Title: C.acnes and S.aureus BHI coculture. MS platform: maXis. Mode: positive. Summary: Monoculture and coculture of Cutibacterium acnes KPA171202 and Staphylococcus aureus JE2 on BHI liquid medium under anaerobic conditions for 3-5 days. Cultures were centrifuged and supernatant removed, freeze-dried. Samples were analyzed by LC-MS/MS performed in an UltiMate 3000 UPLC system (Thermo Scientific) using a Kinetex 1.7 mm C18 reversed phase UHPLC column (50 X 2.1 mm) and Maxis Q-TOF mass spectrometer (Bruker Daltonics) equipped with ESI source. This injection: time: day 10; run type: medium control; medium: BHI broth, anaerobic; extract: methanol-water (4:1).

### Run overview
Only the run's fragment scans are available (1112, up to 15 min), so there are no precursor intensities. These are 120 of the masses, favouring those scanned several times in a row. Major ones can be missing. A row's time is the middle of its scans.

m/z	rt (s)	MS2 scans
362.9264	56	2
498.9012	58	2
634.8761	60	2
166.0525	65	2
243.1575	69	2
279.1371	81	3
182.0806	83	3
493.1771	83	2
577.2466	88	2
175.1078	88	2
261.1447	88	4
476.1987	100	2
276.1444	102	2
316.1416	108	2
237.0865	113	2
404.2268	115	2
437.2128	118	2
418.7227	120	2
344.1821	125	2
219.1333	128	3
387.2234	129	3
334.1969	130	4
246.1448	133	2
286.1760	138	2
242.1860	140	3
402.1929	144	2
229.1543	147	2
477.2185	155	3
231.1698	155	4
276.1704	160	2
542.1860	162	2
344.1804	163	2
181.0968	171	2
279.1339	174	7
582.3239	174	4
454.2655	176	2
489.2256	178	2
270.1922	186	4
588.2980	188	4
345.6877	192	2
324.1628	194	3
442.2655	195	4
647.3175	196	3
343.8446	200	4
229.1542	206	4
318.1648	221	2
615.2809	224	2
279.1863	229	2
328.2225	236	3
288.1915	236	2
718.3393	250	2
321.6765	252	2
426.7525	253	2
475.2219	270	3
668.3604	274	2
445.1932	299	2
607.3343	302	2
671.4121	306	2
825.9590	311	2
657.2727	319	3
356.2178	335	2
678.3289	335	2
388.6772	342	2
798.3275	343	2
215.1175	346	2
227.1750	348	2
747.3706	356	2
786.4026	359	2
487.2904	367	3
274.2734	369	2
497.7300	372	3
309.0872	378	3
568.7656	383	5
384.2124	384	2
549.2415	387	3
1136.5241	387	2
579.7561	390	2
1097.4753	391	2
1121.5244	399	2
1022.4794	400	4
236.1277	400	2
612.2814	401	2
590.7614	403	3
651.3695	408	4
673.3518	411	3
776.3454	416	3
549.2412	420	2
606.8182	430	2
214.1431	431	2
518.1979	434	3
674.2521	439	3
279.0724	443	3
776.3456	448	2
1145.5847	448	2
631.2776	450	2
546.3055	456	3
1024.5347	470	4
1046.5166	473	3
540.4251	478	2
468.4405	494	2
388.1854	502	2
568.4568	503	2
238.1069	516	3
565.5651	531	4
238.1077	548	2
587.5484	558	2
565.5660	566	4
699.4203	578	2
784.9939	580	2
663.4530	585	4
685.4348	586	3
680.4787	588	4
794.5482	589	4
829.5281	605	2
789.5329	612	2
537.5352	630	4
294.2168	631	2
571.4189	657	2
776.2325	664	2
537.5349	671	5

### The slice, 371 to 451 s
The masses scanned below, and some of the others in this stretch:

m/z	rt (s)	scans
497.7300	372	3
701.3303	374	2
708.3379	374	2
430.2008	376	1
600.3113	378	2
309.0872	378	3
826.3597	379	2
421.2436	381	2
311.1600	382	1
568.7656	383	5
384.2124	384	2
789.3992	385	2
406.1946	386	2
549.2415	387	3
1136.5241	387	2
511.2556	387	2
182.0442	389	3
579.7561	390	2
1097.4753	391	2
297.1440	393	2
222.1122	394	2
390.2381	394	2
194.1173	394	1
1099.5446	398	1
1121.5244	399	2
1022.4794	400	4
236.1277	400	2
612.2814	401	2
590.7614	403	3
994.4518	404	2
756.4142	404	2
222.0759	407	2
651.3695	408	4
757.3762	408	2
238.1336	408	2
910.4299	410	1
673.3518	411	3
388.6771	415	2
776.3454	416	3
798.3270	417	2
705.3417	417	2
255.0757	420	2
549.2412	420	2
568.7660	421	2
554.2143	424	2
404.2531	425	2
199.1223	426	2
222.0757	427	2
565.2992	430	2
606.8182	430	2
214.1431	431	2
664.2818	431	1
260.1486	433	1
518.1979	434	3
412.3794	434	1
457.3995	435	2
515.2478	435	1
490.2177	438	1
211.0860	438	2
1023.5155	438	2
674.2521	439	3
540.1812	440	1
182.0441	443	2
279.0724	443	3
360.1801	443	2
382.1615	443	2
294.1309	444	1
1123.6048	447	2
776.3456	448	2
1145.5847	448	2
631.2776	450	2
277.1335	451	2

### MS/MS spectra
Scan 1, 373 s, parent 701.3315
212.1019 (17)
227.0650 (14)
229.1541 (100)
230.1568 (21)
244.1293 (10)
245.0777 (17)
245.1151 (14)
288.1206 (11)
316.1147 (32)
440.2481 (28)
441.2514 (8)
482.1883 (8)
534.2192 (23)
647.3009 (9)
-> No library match. Formula candidates: C37H48F3N4O4S+ 0.31.

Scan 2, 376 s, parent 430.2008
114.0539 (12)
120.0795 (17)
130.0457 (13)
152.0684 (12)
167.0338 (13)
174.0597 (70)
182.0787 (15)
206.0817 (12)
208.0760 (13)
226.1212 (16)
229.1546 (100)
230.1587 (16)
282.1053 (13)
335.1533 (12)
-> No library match. Formula: undetermined. Low-mass fragments fit 114.0539 C5H8NO2+.

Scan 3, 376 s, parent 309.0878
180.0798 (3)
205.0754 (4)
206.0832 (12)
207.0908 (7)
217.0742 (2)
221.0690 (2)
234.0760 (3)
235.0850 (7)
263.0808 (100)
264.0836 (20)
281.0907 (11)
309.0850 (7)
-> [M+H]+ of C17H12N2O4, probably Flazin, O=C(O)c1cc2c([nH]c3ccccc32)c(-c2ccc(CO)o2)n1. Class: Harmala alkaloids.
Peaks:
- 205.0754 = C14H9N2+
- 206.0832 = C14H10N2+•
- 207.0908 = C14H11N2+
- 235.0850 = C15H11N2O+ (loss of C2H2O3)
- 263.0808 = C16H11N2O2+ (loss of CH2O2)
- 281.0907 = C16H13N2O3+ (loss of CO)
- 309.0850 = C17H13N2O4+ precursor
Ranked candidates for C17H12N2O4 [M+H]+:
- Flazin, O=C(O)c1cc2c([nH]c3ccccc32)c(-c2ccc(CO)o2)n1 (81%)
- other (19%)

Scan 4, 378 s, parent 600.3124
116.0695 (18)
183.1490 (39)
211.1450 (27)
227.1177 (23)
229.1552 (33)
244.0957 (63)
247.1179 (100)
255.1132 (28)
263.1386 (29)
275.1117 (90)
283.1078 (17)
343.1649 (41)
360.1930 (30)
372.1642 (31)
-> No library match. Formula: undetermined. Low-mass fragments fit 116.0695 C5H10NO2+.

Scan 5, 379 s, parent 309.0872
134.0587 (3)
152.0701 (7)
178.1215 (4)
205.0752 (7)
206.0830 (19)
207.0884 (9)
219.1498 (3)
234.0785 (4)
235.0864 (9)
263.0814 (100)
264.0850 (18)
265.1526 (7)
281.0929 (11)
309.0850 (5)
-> [M+H]+ of C17H12N2O4, probably Flazin, O=C(O)c1cc2c([nH]c3ccccc32)c(-c2ccc(CO)o2)n1. Class: Harmala alkaloids.
Peaks:
- 205.0752 = C14H9N2+
- 206.0830 = C14H10N2+•
- 235.0864 = C15H11N2O+ (loss of C2H2O3)
- 263.0814 = C16H11N2O2+ (loss of CH2O2)
- 309.0850 = C17H13N2O4+ precursor
Ranked candidates for C17H12N2O4 [M+H]+:
- Flazin, O=C(O)c1cc2c([nH]c3ccccc32)c(-c2ccc(CO)o2)n1 (80%)
- other (20%)

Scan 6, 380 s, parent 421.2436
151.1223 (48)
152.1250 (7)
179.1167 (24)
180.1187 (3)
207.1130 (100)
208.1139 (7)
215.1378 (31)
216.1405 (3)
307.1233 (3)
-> Tentative composition C21H33N4O5+. This spectrum alone may not be enough to confirm it.
Peaks:
- 151.1223 = C9H15N2+
- 179.1167 = C10H15N2O+
- 215.1378 = C10H19N2O3+

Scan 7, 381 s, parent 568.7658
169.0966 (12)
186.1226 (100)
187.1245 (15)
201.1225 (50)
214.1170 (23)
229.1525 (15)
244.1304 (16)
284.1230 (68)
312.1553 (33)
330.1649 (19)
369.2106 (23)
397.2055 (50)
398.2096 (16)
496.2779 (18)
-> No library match. Formula: undetermined. Low-mass fragments fit 169.0966 C8H13N2O2+.

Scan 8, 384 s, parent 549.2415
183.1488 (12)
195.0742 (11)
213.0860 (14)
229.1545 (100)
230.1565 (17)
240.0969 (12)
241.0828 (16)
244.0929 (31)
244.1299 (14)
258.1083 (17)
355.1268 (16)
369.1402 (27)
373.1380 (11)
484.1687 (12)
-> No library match. Formula: undetermined.

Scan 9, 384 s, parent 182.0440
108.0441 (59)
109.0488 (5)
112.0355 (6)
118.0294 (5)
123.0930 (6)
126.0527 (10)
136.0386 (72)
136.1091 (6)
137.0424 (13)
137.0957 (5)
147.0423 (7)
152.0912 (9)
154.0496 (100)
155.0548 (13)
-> Tentative composition C8H8NO4+. This spectrum alone may not be enough to confirm it.
Peaks:
- 108.0441 = C6H6NO+ (loss of C2H2O3)
- 136.0386 = C7H6NO2+ (loss of CH2O2)
- 154.0496 = C7H8NO3+ (loss of CO)

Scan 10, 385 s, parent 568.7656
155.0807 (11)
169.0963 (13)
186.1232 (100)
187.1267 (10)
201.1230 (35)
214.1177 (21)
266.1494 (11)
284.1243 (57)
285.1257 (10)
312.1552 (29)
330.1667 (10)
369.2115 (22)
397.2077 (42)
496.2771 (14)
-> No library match. Formula: undetermined. Low-mass fragments fit 169.0963 C8H13N2O2+, 155.0807 C7H11N2O2+.

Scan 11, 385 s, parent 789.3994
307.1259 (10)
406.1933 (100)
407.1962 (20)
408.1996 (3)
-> Tentative composition C36H58N6NaO12+.
Peaks:
- 406.1933 = C18H29N3NaO6+

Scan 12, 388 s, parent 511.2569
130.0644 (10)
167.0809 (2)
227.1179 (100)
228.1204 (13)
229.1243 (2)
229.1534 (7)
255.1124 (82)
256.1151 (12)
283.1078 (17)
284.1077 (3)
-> Likely formula C27H34N4O6 ([M+H]+, ion C27H35N4O6+).

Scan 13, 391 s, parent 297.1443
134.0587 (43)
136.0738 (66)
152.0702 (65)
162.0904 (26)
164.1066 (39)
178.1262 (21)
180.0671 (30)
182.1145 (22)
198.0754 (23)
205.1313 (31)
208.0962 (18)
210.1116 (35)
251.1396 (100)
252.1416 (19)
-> Likely formula C14H20N2O5 ([M+H]+, ion C14H21N2O5+).

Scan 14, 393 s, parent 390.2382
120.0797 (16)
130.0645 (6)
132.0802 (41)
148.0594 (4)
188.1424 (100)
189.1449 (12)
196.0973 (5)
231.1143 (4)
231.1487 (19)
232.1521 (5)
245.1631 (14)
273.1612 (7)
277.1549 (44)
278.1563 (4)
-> Tentative composition C21H32N3O4+.
Peaks:
- 120.0797 = C8H10N+
- 130.0645 = C9H8N+
- 132.0802 = C9H10N+
- 148.0594 = C5H10NO4+
- 188.1424 = C13H18N+
- 231.1487 = C14H19N2O+
- 245.1631 = C15H21N2O+
- 277.1549 = C18H19N3+•

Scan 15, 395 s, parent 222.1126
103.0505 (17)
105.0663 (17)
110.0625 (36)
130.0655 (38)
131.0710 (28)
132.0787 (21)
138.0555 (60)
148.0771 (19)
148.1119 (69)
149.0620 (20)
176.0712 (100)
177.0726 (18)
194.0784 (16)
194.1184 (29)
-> Tentative composition C12H16NO3+. This spectrum alone may not be enough to confirm it.

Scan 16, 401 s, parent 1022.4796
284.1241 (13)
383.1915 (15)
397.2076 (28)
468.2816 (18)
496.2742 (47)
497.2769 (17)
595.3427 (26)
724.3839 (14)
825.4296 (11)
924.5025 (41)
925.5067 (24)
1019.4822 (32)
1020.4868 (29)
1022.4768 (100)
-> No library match. Formula: undetermined. Precursor loses H3PO4 to 924.5025.

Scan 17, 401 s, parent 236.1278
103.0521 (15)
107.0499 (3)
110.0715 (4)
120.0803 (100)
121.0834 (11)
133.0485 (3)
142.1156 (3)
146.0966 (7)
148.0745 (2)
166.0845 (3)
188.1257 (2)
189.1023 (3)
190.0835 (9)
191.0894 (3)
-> [M+H]+ of C13H17NO3; a weak lead is Phe-C4:0, CCCC(=O)NC(Cc1ccccc1)C(=O)O or something close to it. A better scan would help confirm this.
Peaks:
- 120.0803 = C8H10N+
- 146.0966 = C10H12N+ (loss of C3H6O3)
Ranked candidates for C13H17NO3 [M+H]+:
- Phe-C4:0, CCCC(=O)NC(Cc1ccccc1)C(=O)O (40%)
- other (60%)

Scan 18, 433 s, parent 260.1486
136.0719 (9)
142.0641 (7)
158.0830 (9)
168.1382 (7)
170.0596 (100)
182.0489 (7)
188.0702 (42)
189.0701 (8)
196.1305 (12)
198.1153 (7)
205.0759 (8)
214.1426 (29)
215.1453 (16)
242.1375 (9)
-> Tentative composition C12H22NO5+. Much of the strong signal is not assigned to this ion.

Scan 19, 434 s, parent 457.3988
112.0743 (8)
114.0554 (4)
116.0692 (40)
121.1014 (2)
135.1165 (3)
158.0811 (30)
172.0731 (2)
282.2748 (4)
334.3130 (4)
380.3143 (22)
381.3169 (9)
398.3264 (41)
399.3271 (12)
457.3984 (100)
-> The ion is C26H53N2O4+. A better scan would help confirm this.
Peaks:
- 112.0743 = C6H10NO+
- 114.0554 = C5H8NO2+
- 116.0692 = C5H10NO2+
- 121.1014 = C9H13+
- 135.1165 = C10H15+
- 158.0811 = C7H12NO3+
- 380.3143 = C23H42NO3+
- 398.3264 = C23H44NO4+ (loss of C3H9N)
- 457.3984 = C26H53N2O4+ precursor

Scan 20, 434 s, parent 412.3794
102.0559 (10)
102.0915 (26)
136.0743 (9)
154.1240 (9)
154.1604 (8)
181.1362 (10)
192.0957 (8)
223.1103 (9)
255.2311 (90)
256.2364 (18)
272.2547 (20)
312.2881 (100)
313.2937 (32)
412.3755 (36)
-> Likely formula C25H49NO3 ([M+H]+, ion C25H50NO3+). Class: Fatty Acyls. A better scan would help confirm this.
Peaks:
- 102.0915 = C5H12NO+
- 136.0743 = C8H10NO+
- 255.2311 = C16H31O2+
- 312.2881 = C19H38NO2+
- 412.3755 = C25H50NO3+ precursor
Ranked candidates for C25H49NO3 [M+H]+:
- CCCCCCCCCCCCCC(=O)OCCN1C(C)(C)CC(O)CC1(C)C (in silico) (18%)
- other (82%)

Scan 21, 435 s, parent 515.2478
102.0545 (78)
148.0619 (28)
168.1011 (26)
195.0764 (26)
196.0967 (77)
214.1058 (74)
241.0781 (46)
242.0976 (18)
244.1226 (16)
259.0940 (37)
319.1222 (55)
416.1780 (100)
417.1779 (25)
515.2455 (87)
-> Likely formula C24H36N4O7 ([M+Na]+, ion C24H36N4NaO7+). Another ion of the same compound would help confirm this.
Peaks:
- 102.0545 = C4H8NO2+
- 148.0619 = C8H8N2O+•
- 168.1011 = C9H14NO2+
- 196.0967 = C10H14NO3+
- 214.1058 = C10H16NO4+
- 241.0781 = C8H14N2NaO5+
- 242.0976 = C6H16N3O7+
- 244.1226 = C19H16+•
- 515.2455 = C24H36N4NaO7+ precursor

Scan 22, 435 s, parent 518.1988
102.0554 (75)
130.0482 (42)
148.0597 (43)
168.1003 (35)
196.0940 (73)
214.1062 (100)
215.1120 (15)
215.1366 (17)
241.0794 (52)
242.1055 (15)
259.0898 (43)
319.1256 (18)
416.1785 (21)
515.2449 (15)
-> Tentative composition C21H32N3O12+.
Peaks:
- 102.0554 = C4H8NO2+
- 148.0597 = C5H10NO4+
- 168.1003 = C9H14NO2+
- 214.1062 = C10H16NO4+
- 319.1256 = C13H21NO8+•
- 416.1785 = C18H28N2O9+•
Ranked candidates for C21H31N3O12 [M+H]+:
- CCC(C)C(NC(=O)C(=O)CCC(=O)O)C(=O)NC(CCC(=O)O)C(=O)NC(CCC(=O)O)C(=O)O (in silico) (5%)
- CC(C)CC(NC(=O)C(=O)CCC(=O)O)C(=O)NC(CCC(=O)O)C(=O)NC(CCC(=O)O)C(=O)O (in silico) (5%)
- other (90%)

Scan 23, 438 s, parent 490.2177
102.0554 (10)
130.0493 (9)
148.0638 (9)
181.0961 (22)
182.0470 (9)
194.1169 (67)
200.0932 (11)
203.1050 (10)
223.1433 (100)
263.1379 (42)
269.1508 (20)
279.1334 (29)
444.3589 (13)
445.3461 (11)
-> Tentative composition C24H32N3O8+.
Peaks:
- 102.0554 = C4H8NO2+
- 130.0493 = C5H8NO3+
- 181.0961 = C9H13N2O2+
- 194.1169 = C11H16NO2+
- 200.0932 = C12H12N2O+•
- 203.1050 = C13H15O2+
- 223.1433 = C12H19N2O2+
- 263.1379 = C14H19N2O3+
- 269.1508 = C16H19N3O+•
- 279.1334 = C14H19N2O4+

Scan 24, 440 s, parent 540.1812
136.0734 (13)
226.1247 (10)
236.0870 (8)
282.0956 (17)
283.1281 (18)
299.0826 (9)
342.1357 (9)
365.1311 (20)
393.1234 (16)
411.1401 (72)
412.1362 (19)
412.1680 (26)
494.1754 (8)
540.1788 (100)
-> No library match. Formula: undetermined. Precursor loses CH2O2 to 494.1754.

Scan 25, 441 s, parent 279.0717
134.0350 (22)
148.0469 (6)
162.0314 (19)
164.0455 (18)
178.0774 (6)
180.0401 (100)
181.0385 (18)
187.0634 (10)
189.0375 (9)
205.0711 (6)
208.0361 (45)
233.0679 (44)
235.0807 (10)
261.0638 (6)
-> Tentative composition C11H11N4O5+.
Peaks:
- 134.0350 = C6H4N3O+
- 164.0455 = C7H6N3O2+
- 180.0401 = C7H6N3O3+ (loss of C4H5NO2)
- 205.0711 = C9H9N4O2+ (loss of C2H2O3)
- 235.0807 = C10H11N4O3+ (loss of CO2)
Ranked candidates for C11H10N4O5 [M+H]+:
- CC(NC(=O)c1ccc2[nH]c(=O)c(=O)[nH]c2n1)C(=O)O (in silico) (15%)
- other (85%)

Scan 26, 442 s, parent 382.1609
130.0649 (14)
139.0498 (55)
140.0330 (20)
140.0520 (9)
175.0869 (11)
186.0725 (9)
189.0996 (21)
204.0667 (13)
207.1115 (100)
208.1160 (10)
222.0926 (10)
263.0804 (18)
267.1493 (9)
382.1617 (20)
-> The ion is C20H25NNaO5+. Another ion of the same compound would help confirm this.

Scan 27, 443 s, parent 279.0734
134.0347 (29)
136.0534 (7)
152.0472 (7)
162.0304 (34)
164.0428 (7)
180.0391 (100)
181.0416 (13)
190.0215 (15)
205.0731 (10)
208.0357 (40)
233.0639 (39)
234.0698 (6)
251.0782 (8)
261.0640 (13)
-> The ion is C14H12N2NaO3+. Another ion of the same compound would help confirm this.

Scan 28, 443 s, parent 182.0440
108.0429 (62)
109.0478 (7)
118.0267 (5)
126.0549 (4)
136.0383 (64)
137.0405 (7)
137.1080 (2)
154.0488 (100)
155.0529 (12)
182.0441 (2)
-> Tentative composition C8H8NO4+. This spectrum alone may not be enough to confirm it.
Peaks:
- 136.0383 = C7H6NO2+ (loss of CH2O2)
- 154.0488 = C7H8NO3+ (loss of CO)
- 182.0441 = C8H8NO4+ precursor

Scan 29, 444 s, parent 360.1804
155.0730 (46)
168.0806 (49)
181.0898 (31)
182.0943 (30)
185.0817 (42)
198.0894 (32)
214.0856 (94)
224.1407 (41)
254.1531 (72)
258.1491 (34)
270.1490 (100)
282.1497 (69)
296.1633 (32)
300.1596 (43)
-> The ion is C20H26NO5+. A better scan would help confirm this.

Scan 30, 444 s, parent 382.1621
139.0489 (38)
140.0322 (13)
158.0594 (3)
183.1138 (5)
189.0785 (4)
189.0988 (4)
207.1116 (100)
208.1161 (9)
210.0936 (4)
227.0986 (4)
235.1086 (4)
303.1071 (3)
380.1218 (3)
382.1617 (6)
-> The ion is C20H25NNaO5+. Another ion of the same compound would help confirm this.

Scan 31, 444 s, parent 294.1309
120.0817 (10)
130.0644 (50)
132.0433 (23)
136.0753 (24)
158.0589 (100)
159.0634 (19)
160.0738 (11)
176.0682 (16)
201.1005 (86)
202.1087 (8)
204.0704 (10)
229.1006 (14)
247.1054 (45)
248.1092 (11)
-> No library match. Formula: undetermined. Low-mass fragments fit 136.0753 C8H10NO+, 130.0644 C9H8N+. Often a marker: 136.0753 (tyrosine immonium), 130.0644 (indole methylene); isomers are possible.

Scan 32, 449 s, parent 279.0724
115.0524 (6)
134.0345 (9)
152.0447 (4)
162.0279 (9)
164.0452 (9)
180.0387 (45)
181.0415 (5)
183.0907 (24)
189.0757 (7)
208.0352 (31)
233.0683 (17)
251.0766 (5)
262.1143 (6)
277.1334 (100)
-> Tentative composition C11H11N4O5+. A better scan would help confirm this. Much of the strong signal is not assigned to this ion.

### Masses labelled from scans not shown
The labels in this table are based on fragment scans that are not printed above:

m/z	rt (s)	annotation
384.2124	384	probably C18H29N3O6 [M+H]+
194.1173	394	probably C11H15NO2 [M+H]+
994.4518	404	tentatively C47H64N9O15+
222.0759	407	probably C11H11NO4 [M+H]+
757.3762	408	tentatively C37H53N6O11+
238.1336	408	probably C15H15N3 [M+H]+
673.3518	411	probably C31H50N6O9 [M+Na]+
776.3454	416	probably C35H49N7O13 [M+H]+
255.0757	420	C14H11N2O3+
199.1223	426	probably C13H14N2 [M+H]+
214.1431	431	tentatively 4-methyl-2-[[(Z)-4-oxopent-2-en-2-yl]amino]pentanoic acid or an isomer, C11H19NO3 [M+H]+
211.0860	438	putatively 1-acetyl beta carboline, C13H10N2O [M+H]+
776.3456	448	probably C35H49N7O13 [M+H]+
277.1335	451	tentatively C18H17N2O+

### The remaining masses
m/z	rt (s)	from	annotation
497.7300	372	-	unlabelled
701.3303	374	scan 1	unlabelled
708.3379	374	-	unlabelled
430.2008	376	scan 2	unlabelled
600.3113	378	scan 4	unlabelled
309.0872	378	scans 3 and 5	likely Flazin, C17H12N2O4 [M+H]+
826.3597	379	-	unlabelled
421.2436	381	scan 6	tentatively C21H33N4O5+
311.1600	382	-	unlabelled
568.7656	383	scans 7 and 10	unlabelled
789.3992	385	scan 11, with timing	probably [2M+Na]+ of the molecule that gives 384.2124 (C18H29N3O6)
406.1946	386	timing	probably [M+Na]+ of the molecule that gives 384.2124 (C18H29N3O6)
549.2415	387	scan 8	unlabelled
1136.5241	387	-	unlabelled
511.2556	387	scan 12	probably C27H34N4O6 [M+H]+
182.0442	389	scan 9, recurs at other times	tentatively C8H8NO4+ (perhaps background, or a peak's tail)
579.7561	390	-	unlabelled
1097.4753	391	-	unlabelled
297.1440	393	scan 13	probably C14H20N2O5 [M+H]+
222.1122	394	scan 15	tentatively C12H16NO3+
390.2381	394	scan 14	tentatively C21H32N3O4+
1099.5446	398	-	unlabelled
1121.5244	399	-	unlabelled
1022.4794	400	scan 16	unlabelled
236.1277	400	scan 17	tentatively Phe-C4:0 or an isomer, C13H17NO3 [M+H]+
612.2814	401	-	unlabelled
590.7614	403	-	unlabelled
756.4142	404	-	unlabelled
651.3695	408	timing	probably [M+H]+ of the molecule that gives 673.3518 (C31H50N6O9)
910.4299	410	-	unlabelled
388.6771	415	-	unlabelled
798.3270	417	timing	probably [M+Na]+ of the molecule that gives 776.3454 (C35H49N7O13)
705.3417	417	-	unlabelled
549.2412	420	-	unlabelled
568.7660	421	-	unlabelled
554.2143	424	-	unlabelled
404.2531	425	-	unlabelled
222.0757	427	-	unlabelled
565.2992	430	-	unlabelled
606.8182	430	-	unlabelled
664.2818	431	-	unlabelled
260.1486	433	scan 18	tentatively C12H22NO5+ (the spectrum may be mixed)
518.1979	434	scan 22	tentatively C21H32N3O12+
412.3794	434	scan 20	probably C25H49NO3 [M+H]+
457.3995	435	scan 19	probably C26H53N2O4+
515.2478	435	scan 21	probably C24H36N4O7 [M+Na]+
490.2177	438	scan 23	tentatively C24H32N3O8+
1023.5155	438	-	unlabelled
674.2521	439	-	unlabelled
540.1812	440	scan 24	unlabelled
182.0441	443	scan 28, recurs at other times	tentatively C8H8NO4+ (perhaps background, or a peak's tail)
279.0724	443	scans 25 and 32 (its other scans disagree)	tentatively C11H11N4O5+
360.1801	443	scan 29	probably C20H26NO5+
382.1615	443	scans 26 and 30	probably C20H25NNaO5+
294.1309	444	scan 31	unlabelled
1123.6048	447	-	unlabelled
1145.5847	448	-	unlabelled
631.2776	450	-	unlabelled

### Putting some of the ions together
- At 384 s, 3 masses probably come from one molecule, C18H29N3O6: 384.2124 [M+H]+, 406.1946 [M+Na]+ and 789.3992 [2M+Na]+.
- At 411 s, 2 masses probably come from one molecule, C31H50N6O9: 673.3518 [M+Na]+ and 651.3695 [M+H]+.
- At 416 s, 2 masses probably come from one molecule, C35H49N7O13: 776.3454 [M+H]+ and 798.3270 [M+Na]+.